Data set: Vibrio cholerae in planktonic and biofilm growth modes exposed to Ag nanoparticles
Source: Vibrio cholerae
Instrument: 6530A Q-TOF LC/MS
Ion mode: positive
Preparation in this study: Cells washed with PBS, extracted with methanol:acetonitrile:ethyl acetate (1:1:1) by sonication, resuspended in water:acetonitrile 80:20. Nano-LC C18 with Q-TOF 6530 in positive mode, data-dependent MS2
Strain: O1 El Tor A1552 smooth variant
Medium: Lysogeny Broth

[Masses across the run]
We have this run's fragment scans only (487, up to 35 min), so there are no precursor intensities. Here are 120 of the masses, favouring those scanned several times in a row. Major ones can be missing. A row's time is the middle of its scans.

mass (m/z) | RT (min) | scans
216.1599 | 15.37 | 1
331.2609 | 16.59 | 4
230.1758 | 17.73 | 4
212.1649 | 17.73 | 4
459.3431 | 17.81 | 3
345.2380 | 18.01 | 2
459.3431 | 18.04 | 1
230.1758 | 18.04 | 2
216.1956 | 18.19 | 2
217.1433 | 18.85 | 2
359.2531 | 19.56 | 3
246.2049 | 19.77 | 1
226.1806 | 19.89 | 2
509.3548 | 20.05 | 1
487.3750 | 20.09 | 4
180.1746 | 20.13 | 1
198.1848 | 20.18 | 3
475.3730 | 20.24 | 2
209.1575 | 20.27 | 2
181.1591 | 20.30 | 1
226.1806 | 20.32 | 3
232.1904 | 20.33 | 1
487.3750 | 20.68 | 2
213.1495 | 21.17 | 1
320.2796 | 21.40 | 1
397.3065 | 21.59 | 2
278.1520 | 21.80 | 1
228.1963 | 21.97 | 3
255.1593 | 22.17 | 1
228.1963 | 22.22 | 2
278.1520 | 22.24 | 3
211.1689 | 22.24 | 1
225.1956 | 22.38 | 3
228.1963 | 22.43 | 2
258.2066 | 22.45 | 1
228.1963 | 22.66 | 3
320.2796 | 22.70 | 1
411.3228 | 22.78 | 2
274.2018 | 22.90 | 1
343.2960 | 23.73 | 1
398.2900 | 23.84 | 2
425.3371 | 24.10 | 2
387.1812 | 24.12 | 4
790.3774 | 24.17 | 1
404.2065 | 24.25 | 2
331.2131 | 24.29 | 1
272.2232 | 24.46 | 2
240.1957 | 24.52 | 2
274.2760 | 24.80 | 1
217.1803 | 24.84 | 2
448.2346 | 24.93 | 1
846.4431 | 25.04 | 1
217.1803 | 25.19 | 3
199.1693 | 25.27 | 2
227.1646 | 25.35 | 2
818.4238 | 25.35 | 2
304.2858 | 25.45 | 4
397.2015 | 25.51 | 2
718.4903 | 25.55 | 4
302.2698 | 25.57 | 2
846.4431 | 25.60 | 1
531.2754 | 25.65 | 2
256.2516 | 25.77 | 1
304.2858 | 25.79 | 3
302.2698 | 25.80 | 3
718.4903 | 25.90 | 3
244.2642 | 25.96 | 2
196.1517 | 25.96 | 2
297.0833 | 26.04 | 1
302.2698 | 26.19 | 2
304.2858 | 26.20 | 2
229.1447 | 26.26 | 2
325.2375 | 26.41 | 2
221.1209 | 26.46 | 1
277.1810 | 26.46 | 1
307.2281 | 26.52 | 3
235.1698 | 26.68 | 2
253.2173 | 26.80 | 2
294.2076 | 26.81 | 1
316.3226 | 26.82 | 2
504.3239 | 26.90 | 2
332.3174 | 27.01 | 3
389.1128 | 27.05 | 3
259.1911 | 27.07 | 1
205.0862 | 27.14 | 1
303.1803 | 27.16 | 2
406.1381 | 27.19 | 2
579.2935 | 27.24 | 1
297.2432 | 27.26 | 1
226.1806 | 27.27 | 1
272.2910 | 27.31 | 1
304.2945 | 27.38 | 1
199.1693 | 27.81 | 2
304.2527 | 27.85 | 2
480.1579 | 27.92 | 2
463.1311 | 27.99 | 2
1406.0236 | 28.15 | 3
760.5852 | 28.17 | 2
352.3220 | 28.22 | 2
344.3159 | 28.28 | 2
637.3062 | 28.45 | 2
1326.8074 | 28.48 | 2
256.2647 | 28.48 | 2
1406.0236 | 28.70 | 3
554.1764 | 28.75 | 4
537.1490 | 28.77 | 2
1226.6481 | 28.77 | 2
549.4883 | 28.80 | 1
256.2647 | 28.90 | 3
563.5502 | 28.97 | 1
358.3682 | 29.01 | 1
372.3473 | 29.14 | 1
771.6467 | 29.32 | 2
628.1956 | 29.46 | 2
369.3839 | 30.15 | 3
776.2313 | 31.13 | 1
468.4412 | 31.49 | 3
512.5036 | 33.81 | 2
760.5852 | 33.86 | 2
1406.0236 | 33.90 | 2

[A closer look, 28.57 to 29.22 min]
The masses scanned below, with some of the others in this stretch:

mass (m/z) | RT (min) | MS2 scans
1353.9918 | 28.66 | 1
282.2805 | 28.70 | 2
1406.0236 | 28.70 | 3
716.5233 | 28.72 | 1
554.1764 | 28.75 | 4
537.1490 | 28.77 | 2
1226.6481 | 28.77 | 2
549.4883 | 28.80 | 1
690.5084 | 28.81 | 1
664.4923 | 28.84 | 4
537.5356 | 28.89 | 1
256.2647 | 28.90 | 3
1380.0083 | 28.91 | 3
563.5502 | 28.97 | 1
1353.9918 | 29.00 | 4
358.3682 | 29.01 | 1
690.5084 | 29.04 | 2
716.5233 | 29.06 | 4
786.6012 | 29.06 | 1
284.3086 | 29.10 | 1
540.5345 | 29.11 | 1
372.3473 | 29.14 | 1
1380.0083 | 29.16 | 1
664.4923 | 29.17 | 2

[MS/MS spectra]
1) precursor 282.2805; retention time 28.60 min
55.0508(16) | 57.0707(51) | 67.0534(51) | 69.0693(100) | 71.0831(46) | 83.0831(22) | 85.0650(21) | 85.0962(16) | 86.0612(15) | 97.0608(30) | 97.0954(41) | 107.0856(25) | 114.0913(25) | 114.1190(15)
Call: Ion C18H36NO+, likely [M+H]+ of C18H35NO; structure open.
Peaks: 114.0913 C6H12NO+ loss of C12H24; 107.0856 C8H11+; 85.0650 C5H9O+ loss of C13H27N; 69.0693 C5H9+; 67.0534 C5H7+; 57.0707 C4H9+

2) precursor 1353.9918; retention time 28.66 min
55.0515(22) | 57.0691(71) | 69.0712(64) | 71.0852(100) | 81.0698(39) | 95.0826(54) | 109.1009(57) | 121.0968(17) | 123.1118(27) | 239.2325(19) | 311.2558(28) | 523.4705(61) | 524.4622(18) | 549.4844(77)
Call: Fragments with one fitting formula: 109.1009 C8H13+, 81.0698 C6H9+, 71.0852 C5H11+, 57.0691 C4H9+. No confident formula. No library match.

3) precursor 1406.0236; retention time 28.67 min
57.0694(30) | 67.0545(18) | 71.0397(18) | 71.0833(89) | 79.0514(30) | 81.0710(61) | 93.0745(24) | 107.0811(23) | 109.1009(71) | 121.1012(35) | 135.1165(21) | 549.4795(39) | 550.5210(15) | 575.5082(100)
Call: Ion formula C74H148N2NaO16P2+; adduct and structure open. This ion alone may not settle the call.

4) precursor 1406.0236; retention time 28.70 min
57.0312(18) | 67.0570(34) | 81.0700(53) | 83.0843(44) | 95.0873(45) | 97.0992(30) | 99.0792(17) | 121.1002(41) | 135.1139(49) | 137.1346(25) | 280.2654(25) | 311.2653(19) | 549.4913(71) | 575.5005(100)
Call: Ion formula C74H148N2NaO16P2+; adduct and structure open. This ion alone may not settle the call.

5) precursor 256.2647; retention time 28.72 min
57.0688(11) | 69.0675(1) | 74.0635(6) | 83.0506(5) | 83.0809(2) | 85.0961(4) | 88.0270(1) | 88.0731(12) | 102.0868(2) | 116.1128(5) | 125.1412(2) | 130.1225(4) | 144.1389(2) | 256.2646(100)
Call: Ion formula C16H34NO+; adduct and structure open.

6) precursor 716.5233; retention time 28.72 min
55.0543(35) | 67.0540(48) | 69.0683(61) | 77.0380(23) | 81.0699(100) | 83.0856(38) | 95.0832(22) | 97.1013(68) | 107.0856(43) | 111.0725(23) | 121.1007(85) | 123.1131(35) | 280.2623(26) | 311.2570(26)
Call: Ion C39H75NO8P+, likely [M+H]+ of C39H74NO8P; structure open. Class: Glycerophospholipids.
Peaks: 311.2570 C19H35O3+; 280.2623 C18H34NO+; 121.1007 C9H13+; 107.0856 C8H11+; 97.1013 C7H13+; 83.0856 C6H11+; 81.0699 C6H9+; 77.0380 C6H5+; 67.0540 C5H7+; 55.0543 C4H7+

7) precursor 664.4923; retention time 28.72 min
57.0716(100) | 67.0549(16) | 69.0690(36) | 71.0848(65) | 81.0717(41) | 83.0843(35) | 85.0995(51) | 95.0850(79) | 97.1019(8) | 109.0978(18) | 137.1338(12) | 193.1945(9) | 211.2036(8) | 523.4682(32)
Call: Fragments are those of a phosphatidylethanolamine. Mass fits PE 30:0, C35H70NO8P, as [M+H]+.
Peaks: 523.4682 C33H63O4+ loss of C2H8NO4P; 211.2036 C14H27O+; 193.1945 C14H25+; 97.1019 C7H13+; 95.0850 C7H11+; 83.0843 C6H11+; 71.0848 C5H11+; 69.0690 C5H9+; 67.0549 C5H7+

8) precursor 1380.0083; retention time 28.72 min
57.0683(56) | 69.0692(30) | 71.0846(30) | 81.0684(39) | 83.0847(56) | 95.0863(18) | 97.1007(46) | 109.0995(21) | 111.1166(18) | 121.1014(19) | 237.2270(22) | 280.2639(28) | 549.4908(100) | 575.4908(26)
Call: Ion formula C74H145N2O16P2+; adduct and structure open. Class: Glycerophospholipids. This ion alone may not settle the call.
Peaks: 280.2639 C18H34NO+; 121.1014 C9H13+; 111.1166 C8H15+; 97.1007 C7H13+; 95.0863 C7H11+; 83.0847 C6H11+; 71.0846 C5H11+; 69.0692 C5H9+

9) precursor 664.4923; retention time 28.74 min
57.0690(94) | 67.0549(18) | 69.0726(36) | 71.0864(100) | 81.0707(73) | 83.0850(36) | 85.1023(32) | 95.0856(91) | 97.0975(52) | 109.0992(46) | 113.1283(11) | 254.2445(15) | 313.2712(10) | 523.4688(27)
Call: Ion formula C35H71NO8P+; adduct and structure open. Class: Glycerophospholipids.
Peaks: 523.4688 C33H63O4+ loss of C2H8NO4P; 313.2712 C19H37O3+; 95.0856 C7H11+; 83.0850 C6H11+; 81.0707 C6H9+; 71.0864 C5H11+; 67.0549 C5H7+; 57.0690 C4H9+

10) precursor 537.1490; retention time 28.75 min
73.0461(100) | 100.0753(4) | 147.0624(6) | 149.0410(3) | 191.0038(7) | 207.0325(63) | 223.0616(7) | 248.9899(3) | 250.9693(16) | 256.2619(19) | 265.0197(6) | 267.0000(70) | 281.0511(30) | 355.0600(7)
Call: Reads as siloxane background ion.

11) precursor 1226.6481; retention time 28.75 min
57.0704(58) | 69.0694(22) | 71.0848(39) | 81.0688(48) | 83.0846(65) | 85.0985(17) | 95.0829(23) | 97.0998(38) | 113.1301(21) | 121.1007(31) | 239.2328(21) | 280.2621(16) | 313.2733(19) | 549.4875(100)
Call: Fragments with one fitting formula: 121.1007 C9H13+, 97.0998 C7H13+, 83.0846 C6H11+, 71.0848 C5H11+, 69.0694 C5H9+, 57.0704 C4H9+. No confident formula. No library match.

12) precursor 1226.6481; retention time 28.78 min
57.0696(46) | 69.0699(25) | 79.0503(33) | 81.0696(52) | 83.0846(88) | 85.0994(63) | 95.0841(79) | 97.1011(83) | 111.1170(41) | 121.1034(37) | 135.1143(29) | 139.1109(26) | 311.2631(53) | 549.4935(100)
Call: Fragments with one fitting formula: 111.1170 C8H15+, 97.1011 C7H13+, 83.0846 C6H11+, 81.0696 C6H9+, 69.0699 C5H9+, 57.0696 C4H9+. No confident formula. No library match.

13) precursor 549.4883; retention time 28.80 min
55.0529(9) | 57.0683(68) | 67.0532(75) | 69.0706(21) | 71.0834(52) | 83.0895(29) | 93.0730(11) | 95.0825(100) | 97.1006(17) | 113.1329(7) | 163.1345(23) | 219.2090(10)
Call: Fragments with one fitting formula: 113.1329 C8H17+, 97.1006 C7H13+, 69.0706 C5H9+. No confident formula. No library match.

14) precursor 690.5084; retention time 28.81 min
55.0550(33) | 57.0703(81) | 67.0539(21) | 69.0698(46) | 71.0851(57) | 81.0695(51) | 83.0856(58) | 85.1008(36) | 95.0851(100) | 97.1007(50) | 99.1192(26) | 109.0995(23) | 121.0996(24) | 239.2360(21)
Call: Ion formula C37H73NO8P+; adduct and structure open. Class: Glycerophospholipids.
Peaks: 239.2360 C16H31O+; 97.1007 C7H13+; 95.0851 C7H11+; 85.1008 C6H13+; 83.0856 C6H11+; 81.0695 C6H9+; 71.0851 C5H11+; 69.0698 C5H9+; 67.0539 C5H7+; 57.0703 C4H9+; 55.0550 C4H7+

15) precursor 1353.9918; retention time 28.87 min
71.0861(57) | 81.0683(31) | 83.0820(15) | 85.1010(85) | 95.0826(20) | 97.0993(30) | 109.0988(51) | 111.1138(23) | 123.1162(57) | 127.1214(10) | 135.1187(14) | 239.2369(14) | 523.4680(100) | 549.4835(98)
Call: Fragments with one fitting formula: 123.1162 C9H15+, 85.1010 C6H13+, 71.0861 C5H11+. No confident formula. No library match.

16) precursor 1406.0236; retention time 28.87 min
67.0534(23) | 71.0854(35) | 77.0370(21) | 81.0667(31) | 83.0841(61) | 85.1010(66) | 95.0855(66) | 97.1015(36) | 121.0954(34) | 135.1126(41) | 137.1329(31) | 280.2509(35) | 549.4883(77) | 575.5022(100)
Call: Ion formula C74H148N2NaO16P2+; adduct and structure open. Class: Glycerophospholipids. This ion alone may not settle the call.
Peaks: 137.1329 C10H17+; 135.1126 C5H15N2O2+; 97.1015 C7H13+; 95.0855 C7H11+; 85.1010 C6H13+; 71.0854 C5H11+; 67.0534 C5H7+

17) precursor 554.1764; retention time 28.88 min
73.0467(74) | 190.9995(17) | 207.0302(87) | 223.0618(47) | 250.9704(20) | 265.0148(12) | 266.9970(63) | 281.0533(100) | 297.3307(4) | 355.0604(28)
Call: Reads as siloxane background ion.

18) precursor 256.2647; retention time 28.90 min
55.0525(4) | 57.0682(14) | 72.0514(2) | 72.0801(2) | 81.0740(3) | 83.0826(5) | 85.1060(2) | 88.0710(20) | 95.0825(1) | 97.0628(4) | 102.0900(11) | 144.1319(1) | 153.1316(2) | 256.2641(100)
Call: Ion formula C16H34NO+; adduct and structure open. A better scan would help confirm this.

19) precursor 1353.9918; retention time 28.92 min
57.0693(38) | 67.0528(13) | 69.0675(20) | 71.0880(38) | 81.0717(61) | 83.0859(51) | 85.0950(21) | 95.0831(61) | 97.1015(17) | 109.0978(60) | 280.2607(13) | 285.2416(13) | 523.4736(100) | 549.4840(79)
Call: Fragments with one fitting formula: 97.1015 C7H13+, 83.0859 C6H11+, 57.0693 C4H9+. No confident formula. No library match.

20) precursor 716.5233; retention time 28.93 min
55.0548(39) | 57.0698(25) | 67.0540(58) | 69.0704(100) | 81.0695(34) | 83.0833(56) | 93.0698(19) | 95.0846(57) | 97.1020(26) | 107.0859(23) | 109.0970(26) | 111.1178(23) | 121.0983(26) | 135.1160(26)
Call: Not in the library, but it fragments like PE 36:2 offset by -28.0313 = -C2H4. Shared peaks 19, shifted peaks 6. Likely C39H74NO8P, observed as [M+H]+. Likely change: C2H4 fewer (chain two carbons shorter). The scaffold is a hypothesis.
Peaks: 135.1160 C10H15+; 107.0859 C8H11+; 97.1020 C7H13+; 95.0846 C7H11+; 93.0698 C7H9+; 81.0695 C6H9+; 69.0704 C5H9+; 67.0540 C5H7+; 57.0698 C4H9+; 55.0548 C4H7+

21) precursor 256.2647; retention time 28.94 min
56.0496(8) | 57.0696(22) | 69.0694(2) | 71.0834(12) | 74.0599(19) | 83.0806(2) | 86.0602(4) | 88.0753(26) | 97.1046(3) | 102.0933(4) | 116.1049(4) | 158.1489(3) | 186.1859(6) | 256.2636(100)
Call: [M+H]+ of C16H33NO; probably Palmitamide, CCCCCCCCCCCCCCCC(N)=O or a near isomer. Class: Fatty Acyls.
Peaks: 256.2636 C16H34NO+ (precursor); 186.1859 C11H24NO+ loss of C5H10; 88.0753 C4H10NO+ loss of C12H24; 86.0602 C4H8NO+ loss of C12H26; 74.0599 C3H8NO+ loss of C13H26; 69.0694 C5H9+ loss of C11H25NO; 57.0696 C4H9+ loss of C12H25NO; 56.0496 C3H6N+

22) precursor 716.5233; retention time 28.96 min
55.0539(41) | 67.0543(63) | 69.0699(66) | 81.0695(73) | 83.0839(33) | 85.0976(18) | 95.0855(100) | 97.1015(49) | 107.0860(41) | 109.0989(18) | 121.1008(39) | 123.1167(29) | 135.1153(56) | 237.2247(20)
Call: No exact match. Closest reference: PE 34:1 ([M+H]+ 718.5381), shifted by -2.0157 (-H2). 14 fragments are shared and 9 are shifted. Likely C39H74NO8P, observed as [M+H]+. Most simply two fewer hydrogens (one more ring or double bond), position undetermined. Treat the relationship as a lead only.
Peaks: 135.1153 C10H15+; 123.1167 C9H15+; 121.1008 C9H13+; 107.0860 C8H11+; 97.1015 C7H13+; 95.0855 C7H11+; 81.0695 C6H9+; 69.0699 C5H9+; 67.0543 C5H7+; 55.0539 C4H7+

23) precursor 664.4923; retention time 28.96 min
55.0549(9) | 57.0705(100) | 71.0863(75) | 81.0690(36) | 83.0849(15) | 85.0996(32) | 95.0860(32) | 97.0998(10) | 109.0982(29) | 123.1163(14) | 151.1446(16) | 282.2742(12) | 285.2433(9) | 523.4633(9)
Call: Ion formula C35H71NO8P+; adduct and structure open. Class: Glycerophospholipids.
Peaks: 285.2433 C17H33O3+; 123.1163 C9H15+; 97.0998 C7H13+; 95.0860 C7H11+; 83.0849 C6H11+; 81.0690 C6H9+; 71.0863 C5H11+; 57.0705 C4H9+; 55.0549 C4H7+

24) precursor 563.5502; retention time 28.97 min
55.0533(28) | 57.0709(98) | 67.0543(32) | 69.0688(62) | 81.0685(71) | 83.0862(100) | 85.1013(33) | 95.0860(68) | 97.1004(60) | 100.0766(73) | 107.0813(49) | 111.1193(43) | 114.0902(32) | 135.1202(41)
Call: Ion formula C36H71N2O2+; adduct and structure open.
Peaks: 114.0902 C6H12NO+; 107.0813 C3H11N2O2+; 100.0766 C5H10NO+; 97.1004 C7H13+; 95.0860 C7H11+; 85.1013 C6H13+; 83.0862 C6H11+; 81.0685 C6H9+; 69.0688 C5H9+; 67.0543 C5H7+; 57.0709 C4H9+; 55.0533 C4H7+

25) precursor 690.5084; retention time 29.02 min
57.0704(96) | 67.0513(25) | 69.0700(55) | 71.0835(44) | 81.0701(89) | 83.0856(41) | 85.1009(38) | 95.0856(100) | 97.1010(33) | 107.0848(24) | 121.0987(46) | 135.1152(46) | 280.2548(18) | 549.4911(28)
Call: Ion formula C37H73NO8P+; adduct and structure open. Class: Glycerophospholipids.
Peaks: 107.0848 C8H11+; 97.1010 C7H13+; 95.0856 C7H11+; 85.1009 C6H13+; 83.0856 C6H11+; 81.0701 C6H9+; 69.0700 C5H9+; 57.0704 C4H9+

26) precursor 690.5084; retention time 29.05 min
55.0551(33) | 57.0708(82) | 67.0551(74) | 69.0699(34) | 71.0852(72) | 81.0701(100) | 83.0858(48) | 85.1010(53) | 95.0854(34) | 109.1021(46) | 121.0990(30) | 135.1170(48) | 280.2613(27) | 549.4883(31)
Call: Lipid: PE 32:1 (C37H72NO8P, [M+H]+).
Peaks: 549.4883 C35H65O4+ loss of C2H8NO4P; 280.2613 C18H34NO+; 135.1170 C10H15+; 109.1021 C8H13+; 95.0854 C7H11+; 85.1010 C6H13+; 83.0858 C6H11+; 81.0701 C6H9+; 71.0852 C5H11+; 69.0699 C5H9+; 67.0551 C5H7+; 57.0708 C4H9+; 55.0551 C4H7+

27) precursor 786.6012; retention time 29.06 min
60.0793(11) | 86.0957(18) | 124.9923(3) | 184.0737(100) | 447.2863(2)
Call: PC 36:2, C44H84NO8P, [M+H]+; phosphatidylcholine by its class-specific fragments. Only the total of carbons and double bonds is known.
Peaks: 184.0737 C5H15NO4P+; 86.0957 C5H12N+

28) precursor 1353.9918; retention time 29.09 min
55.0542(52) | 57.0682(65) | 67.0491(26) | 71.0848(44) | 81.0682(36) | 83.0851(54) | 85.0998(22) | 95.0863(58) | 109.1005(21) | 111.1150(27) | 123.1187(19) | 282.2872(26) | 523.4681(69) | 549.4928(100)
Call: Fragments with one fitting formula: 109.1005 C8H13+, 95.0863 C7H11+, 85.0998 C6H13+, 83.0851 C6H11+, 71.0848 C5H11+, 55.0542 C4H7+. No confident formula. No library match.

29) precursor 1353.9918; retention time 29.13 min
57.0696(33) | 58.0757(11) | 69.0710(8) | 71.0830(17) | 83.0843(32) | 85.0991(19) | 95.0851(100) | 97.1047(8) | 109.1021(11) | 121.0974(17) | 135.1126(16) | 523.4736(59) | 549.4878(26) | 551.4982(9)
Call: Fragments with one fitting formula: 109.1021 C8H13+, 95.0851 C7H11+, 83.0843 C6H11+, 57.0696 C4H9+. No confident formula. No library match.

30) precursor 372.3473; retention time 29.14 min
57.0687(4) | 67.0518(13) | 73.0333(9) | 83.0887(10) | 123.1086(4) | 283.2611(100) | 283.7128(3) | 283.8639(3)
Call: Best ion formula, uncertain: C22H46NO3+. A better scan would help confirm this.
Peaks: 283.2611 C18H35O2+ loss of C4H11NO; 57.0687 C4H9+

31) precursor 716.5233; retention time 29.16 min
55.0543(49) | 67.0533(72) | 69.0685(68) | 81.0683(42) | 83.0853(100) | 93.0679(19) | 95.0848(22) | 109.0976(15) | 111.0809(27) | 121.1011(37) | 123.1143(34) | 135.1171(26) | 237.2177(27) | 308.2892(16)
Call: Ion C39H75NO8P+, likely [M+H]+ of C39H74NO8P; structure open. Class: Glycerophospholipids.
Peaks: 135.1171 C10H15+; 121.1011 C9H13+; 111.0809 C7H11O+; 95.0848 C7H11+; 83.0853 C6H11+; 67.0533 C5H7+; 55.0543 C4H7+

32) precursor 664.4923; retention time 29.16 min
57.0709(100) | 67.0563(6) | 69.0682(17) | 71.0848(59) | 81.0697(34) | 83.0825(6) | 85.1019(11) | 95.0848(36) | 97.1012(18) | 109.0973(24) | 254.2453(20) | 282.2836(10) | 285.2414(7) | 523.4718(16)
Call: Lipid PE 30:0 (C35H70NO8P, [M+H]+); chains and positions are not fixed.
Peaks: 523.4718 C33H63O4+ loss of C2H8NO4P; 285.2414 C17H33O3+; 254.2453 C16H32NO+; 97.1012 C7H13+; 95.0848 C7H11+; 85.1019 C6H13+; 81.0697 C6H9+; 71.0848 C5H11+; 57.0709 C4H9+

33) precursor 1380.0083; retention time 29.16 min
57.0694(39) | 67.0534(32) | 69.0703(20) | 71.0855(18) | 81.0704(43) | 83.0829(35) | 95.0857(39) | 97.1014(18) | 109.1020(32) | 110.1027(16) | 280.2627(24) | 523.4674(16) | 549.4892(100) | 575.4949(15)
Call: Ion formula C74H145N2O16P2+; adduct and structure open. This ion alone may not settle the call.
Peaks: 280.2627 C18H34NO+; 109.1020 C8H13+; 97.1014 C7H13+; 95.0857 C7H11+; 81.0704 C6H9+; 71.0855 C5H11+; 69.0703 C5H9+; 67.0534 C5H7+; 57.0694 C4H9+

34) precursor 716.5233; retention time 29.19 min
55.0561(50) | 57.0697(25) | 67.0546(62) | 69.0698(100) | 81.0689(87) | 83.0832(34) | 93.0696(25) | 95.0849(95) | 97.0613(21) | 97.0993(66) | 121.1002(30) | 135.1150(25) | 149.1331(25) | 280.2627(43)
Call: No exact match. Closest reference: PE 36:2 ([M+H]+ 744.5538), shifted by -28.0313 (-C2H4). (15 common, 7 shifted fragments) Likely C39H74NO8P, observed as [M+H]+. Likely change: C2H4 fewer (chain two carbons shorter). The formula is firmer than the structure.
Peaks: 280.2627 C18H34NO+; 149.1331 C11H17+; 121.1002 C9H13+; 95.0849 C7H11+; 93.0696 C7H9+; 81.0689 C6H9+; 69.0698 C5H9+; 67.0546 C5H7+; 57.0697 C4H9+

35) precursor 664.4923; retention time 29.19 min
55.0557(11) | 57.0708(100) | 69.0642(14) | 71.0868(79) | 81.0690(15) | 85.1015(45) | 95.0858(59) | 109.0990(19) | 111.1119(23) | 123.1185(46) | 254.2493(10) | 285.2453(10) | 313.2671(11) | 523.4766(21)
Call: Ion formula C35H71NO8P+; adduct and structure open. A better scan would help confirm this.

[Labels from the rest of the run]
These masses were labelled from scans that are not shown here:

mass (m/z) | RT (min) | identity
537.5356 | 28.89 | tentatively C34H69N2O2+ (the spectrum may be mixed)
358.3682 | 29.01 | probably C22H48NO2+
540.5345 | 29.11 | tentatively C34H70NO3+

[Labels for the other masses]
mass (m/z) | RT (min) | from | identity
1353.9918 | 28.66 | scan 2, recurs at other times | unknown (perhaps background, or a peak's tail)
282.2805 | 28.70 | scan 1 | probably C18H35NO [M+H]+
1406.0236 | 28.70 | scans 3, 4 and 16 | probably C74H148N2NaO16P2+
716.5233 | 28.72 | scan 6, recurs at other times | probably C39H74NO8P [M+H]+ (perhaps background, or a peak's tail)
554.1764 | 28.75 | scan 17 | probably a siloxane background ion
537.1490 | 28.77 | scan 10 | probably a siloxane background ion
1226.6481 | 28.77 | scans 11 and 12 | unknown
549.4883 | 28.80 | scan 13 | unknown
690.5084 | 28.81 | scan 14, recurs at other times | C37H73NO8P+ (perhaps background, or a peak's tail)
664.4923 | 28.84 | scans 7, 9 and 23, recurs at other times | PE 30:0, C35H70NO8P [M+H]+ (perhaps background, or a peak's tail)
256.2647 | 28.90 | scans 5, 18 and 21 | likely Palmitamide or an isomer, C16H33NO [M+H]+, usually a lab contaminant
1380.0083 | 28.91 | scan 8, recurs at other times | probably C74H145N2O16P2+ (perhaps background, or a peak's tail)
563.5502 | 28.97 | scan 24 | C36H71N2O2+
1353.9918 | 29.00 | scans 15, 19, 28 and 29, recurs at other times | unknown (perhaps background, or a peak's tail)
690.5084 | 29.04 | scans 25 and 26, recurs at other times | PE 32:1, C37H72NO8P [M+H]+ (perhaps background, or a peak's tail)
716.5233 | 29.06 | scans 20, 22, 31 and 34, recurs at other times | probably C39H74NO8P [M+H]+ (perhaps background, or a peak's tail)
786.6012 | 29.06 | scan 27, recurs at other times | PC 36:2, C44H84NO8P [M+H]+ (perhaps background, or a peak's tail)
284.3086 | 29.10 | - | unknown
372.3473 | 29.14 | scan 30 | tentatively C22H46NO3+
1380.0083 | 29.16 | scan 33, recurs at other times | probably C74H145N2O16P2+ (perhaps background, or a peak's tail)
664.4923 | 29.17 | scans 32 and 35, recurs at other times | PE 30:0, C35H70NO8P [M+H]+ (perhaps background, or a peak's tail)